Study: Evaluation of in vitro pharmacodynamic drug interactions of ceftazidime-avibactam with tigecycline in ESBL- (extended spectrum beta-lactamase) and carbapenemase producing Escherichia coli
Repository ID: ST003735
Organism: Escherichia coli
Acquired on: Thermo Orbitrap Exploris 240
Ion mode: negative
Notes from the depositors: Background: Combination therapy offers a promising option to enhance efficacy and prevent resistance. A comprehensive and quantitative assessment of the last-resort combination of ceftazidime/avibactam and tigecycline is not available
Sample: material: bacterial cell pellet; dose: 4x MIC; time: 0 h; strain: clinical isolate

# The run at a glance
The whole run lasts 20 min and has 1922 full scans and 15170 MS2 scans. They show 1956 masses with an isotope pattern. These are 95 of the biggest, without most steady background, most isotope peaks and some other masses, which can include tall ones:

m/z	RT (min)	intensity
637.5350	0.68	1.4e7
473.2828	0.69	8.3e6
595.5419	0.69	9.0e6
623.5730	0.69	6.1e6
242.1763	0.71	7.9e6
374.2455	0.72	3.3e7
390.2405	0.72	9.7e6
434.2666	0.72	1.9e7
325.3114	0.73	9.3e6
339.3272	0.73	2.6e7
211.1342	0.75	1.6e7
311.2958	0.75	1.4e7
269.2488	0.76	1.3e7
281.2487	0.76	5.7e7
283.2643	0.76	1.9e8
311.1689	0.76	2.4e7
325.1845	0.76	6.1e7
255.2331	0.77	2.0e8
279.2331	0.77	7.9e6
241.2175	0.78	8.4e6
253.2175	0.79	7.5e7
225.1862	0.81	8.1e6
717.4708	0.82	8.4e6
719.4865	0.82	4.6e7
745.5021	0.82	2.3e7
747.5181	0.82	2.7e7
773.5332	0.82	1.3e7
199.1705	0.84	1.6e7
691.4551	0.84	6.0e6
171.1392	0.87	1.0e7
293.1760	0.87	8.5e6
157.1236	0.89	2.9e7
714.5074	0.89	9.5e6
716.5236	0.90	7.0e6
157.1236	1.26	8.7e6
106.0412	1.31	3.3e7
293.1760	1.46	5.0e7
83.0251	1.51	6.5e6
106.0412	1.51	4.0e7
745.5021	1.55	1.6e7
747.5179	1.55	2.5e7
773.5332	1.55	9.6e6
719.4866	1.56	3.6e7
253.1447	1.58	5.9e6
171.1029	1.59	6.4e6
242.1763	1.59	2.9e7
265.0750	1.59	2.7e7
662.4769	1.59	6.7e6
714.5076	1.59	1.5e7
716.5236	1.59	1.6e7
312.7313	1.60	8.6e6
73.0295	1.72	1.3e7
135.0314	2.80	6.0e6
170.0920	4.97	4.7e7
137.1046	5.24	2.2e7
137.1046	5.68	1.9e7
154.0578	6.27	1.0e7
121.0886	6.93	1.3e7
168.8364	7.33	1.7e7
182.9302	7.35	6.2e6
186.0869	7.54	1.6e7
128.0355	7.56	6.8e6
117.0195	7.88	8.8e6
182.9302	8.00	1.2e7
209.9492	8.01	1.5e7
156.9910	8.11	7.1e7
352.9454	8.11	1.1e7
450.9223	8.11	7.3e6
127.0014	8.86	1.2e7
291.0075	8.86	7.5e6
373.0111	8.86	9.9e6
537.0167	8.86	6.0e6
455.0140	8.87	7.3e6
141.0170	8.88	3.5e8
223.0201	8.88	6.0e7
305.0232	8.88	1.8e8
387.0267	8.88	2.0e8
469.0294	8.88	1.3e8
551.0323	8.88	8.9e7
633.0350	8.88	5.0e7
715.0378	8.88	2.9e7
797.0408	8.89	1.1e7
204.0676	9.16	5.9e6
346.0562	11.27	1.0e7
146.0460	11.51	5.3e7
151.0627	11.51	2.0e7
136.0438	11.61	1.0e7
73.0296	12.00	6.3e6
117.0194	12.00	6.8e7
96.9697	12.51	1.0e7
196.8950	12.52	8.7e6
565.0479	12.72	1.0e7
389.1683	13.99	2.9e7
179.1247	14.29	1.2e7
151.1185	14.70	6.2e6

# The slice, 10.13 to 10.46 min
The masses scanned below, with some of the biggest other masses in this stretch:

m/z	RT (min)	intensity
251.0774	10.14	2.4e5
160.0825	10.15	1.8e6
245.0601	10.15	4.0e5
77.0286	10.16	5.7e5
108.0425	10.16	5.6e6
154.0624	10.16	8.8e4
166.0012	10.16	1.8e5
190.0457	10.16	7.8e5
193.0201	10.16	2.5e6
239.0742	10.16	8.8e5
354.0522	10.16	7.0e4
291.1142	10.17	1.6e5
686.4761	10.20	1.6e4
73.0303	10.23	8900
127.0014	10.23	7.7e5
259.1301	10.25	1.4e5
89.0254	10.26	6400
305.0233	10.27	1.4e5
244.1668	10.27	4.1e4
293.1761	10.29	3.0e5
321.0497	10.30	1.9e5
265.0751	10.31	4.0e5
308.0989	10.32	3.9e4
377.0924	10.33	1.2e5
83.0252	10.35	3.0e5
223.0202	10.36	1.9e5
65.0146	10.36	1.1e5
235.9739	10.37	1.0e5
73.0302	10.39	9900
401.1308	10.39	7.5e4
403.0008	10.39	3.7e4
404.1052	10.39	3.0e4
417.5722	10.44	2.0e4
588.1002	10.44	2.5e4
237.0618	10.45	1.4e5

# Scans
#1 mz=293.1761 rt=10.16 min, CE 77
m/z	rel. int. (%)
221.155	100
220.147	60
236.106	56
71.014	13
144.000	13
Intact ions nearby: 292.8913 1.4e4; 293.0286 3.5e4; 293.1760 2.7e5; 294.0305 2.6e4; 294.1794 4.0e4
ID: The ion is best explained as C17H25O4-.
Assigned peaks: 236.106 C13H16O4-•; 221.155 C14H21O2-; 220.147 C14H20O2-•; 71.014 C3H3O2-

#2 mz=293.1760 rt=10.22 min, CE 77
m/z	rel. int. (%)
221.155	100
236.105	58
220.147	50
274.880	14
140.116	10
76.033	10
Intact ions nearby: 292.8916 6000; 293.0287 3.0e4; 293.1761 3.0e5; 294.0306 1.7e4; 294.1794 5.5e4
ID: The ion is best explained as C17H25O4-.
Assigned peaks: 236.105 C13H16O4-•; 221.155 C14H21O2-; 220.147 C14H20O2-•

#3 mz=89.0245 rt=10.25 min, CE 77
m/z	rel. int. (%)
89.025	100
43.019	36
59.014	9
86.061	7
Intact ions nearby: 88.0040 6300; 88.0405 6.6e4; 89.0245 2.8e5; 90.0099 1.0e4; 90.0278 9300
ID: Ion formula C3H5O3-; adduct and structure open. Estimated probability 1.00.
Assigned peaks: 89.025 C3H5O3- (precursor); 59.014 C2H3O2-; 43.019 C2H3O-

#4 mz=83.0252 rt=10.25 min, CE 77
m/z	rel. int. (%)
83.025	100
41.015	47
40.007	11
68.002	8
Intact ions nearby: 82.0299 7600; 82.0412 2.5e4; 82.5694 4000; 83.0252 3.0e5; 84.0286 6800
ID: C3H3N2O-; most likely C3H4N2O as [M-H]-. No structure assigned. Estimated probability 0.99.
Assigned peaks: 83.025 C3H3N2O- (precursor); 68.002 C2N2O-•
Possible structures for C3H4N2O [M-H]- (probability): N-cyanoacetamide, CC(=O)NC#N 43%; something else 57%

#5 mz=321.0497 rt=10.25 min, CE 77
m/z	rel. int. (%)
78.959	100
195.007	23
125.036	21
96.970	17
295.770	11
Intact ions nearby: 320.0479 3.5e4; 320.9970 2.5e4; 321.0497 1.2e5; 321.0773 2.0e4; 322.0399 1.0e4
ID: Ion formula C10H14N2O8P-; adduct and structure open. Estimated probability 1.00.
Assigned peaks: 195.007 C5H8O6P-; 125.036 C5H5N2O2-; 96.970 H2O4P-; 78.959 O3P-

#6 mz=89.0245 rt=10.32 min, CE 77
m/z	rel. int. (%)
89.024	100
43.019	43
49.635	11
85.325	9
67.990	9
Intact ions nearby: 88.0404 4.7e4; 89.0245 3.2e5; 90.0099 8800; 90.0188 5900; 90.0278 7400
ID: Ion formula C3H5O3-; adduct and structure open. A better scan would help confirm this. Estimated probability 0.98.
Assigned peaks: 89.024 C3H5O3- (precursor); 43.019 C2H3O-

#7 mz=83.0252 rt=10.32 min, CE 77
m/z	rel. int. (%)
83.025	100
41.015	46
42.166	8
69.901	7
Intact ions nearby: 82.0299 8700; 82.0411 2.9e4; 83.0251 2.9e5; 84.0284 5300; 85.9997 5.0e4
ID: Ion formula C3H3N2O-; adduct and structure open. A better scan would help confirm this. Estimated probability 0.98.
Possible structures for C3H4N2O [M-H]- (probability): 1,3-Dihydroimidazol-2-one, O=c1[nH]cc[nH]1 26%; Cyanoacetamide, N#CCC(N)=O 5%; something else 69%

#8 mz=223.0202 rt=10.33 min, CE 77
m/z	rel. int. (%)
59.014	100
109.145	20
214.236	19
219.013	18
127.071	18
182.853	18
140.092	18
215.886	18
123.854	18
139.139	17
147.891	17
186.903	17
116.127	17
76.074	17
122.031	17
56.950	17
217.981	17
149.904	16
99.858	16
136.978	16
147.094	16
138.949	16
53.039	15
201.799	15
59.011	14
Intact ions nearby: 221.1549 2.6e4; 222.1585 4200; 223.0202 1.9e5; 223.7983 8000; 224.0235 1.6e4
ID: Probably not a sample metabolite as such: salt cluster ion, C6H9O6Na2-. A better scan would help confirm this. Estimated probability 0.95.

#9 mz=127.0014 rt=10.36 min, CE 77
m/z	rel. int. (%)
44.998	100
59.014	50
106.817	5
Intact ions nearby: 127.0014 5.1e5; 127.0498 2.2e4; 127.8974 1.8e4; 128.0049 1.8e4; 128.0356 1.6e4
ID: Probably not a sample metabolite as such: salt cluster ion, C3H4O4Na-. Estimated probability 0.97.

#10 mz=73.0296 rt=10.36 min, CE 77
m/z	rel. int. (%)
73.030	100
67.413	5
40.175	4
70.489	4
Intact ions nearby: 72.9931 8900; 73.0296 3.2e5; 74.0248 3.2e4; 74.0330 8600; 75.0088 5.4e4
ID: Ion formula probably C3H5O2-. A better scan would help confirm this.

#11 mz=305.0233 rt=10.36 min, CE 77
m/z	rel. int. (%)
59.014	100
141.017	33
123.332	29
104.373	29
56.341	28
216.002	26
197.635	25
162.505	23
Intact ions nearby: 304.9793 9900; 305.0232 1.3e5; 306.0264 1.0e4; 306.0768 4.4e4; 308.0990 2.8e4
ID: Probably not a sample metabolite as such: salt cluster ion, C8H12O8Na3-. A better scan would help confirm this. Estimated probability 0.95.

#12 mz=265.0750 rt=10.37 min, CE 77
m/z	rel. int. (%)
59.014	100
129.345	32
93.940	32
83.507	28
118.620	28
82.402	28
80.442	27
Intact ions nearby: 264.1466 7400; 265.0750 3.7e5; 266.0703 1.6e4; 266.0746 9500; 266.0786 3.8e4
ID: Ion formula probably C10H17O6S-. A better scan would help confirm this. Much of the strong signal is not assigned to this ion.

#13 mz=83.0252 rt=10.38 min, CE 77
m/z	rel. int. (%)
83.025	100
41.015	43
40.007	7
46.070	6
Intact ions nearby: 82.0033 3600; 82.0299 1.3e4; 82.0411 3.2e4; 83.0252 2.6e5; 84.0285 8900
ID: C3H3N2O-; most likely C3H4N2O as [M-H]-. No structure assigned. Estimated probability 0.96.
Possible structures for C3H4N2O [M-H]- (probability): N-cyanoacetamide, CC(=O)NC#N 43%; something else 57%

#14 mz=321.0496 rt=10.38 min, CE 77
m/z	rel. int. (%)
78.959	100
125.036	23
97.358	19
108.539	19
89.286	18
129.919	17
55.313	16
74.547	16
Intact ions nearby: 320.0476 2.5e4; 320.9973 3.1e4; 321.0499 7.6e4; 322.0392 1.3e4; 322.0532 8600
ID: Tentatively Thymidine 5'-monophosphate, Cc1cn(C2CC(O)C(COP(=O)(O)O)O2)c(=O)nc1O or a related isomer (C10H15N2O8P, [M-H]-). Estimated probability 0.52.
Assigned peaks: 125.036 C5H5N2O2-; 78.959 O3P-
Possible structures for C10H15N2O8P [M-H]- (probability): Thymidine 5'-monophosphate, Cc1cn(C2CC(O)C(COP(=O)(O)O)O2)c(=O)nc1O 48%; Cc1cn(C2CC(OP(=O)(O)O)C(CO)O2)c(=O)[nH]c1=O 15%; something else 37%

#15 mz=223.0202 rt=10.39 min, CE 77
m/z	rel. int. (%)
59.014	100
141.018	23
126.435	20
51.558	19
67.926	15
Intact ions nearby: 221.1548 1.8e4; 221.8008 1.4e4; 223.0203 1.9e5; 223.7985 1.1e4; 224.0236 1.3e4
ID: Probably not a sample metabolite as such: salt cluster ion, C6H9O6Na2-. A better scan would help confirm this. Estimated probability 0.95.

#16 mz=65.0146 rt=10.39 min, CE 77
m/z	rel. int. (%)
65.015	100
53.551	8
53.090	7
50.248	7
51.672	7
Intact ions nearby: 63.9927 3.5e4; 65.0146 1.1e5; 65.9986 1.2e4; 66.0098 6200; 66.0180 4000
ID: Ion formula probably C3HN2-. A better scan would help confirm this.

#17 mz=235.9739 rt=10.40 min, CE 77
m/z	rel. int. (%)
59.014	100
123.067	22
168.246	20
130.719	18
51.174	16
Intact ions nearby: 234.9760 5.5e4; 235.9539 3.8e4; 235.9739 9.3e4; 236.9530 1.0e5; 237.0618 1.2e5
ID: Reads as inorganic or metal-containing ion. A better scan would help confirm this. Estimated probability 0.78.

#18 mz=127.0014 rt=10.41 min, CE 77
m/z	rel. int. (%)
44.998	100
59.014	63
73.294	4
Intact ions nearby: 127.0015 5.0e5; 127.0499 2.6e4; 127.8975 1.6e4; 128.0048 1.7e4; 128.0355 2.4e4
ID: Probably not a sample metabolite as such: salt cluster ion, C3H4O4Na-. Estimated probability 0.97.

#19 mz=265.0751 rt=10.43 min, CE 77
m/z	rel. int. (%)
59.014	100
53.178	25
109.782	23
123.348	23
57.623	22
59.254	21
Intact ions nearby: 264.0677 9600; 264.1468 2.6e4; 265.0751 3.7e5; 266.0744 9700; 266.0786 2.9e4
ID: Ion formula probably C10H17O6S-. A better scan would help confirm this. Much of the strong signal is not assigned to this ion.

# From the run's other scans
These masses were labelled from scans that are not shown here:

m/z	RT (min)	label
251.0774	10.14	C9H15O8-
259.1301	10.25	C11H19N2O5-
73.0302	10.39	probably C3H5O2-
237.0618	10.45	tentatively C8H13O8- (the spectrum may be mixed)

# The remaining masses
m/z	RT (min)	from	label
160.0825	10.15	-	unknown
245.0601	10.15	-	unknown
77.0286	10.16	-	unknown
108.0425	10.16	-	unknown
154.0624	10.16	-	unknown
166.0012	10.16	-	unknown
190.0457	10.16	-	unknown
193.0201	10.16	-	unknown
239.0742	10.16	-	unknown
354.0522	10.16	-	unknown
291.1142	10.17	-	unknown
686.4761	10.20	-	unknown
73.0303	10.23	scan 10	tentatively C3H5O2-
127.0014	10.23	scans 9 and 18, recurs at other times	probably a salt cluster ion (perhaps background, or a peak's tail)
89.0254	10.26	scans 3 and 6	C3H5O3-
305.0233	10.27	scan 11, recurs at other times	probably a salt cluster ion (perhaps background, or a peak's tail)
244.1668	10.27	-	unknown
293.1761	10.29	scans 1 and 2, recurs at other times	C17H25O4- (perhaps background, or a peak's tail)
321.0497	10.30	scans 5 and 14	tentatively Thymidine 5'-monophosphate or an isomer, C10H15N2O8P [M-H]-
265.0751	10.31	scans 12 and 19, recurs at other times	tentatively C10H17O6S- (the spectrum may be mixed) (perhaps background, or a peak's tail)
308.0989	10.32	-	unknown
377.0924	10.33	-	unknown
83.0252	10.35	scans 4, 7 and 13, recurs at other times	probably C3H4N2O [M-H]- (perhaps background, or a peak's tail)
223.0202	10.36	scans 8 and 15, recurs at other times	probably a salt cluster ion (perhaps background, or a peak's tail)
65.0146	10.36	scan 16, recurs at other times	tentatively C3HN2- (perhaps background, or a peak's tail)
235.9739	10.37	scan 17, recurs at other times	probably an inorganic or metal-containing ion (perhaps background, or a peak's tail)
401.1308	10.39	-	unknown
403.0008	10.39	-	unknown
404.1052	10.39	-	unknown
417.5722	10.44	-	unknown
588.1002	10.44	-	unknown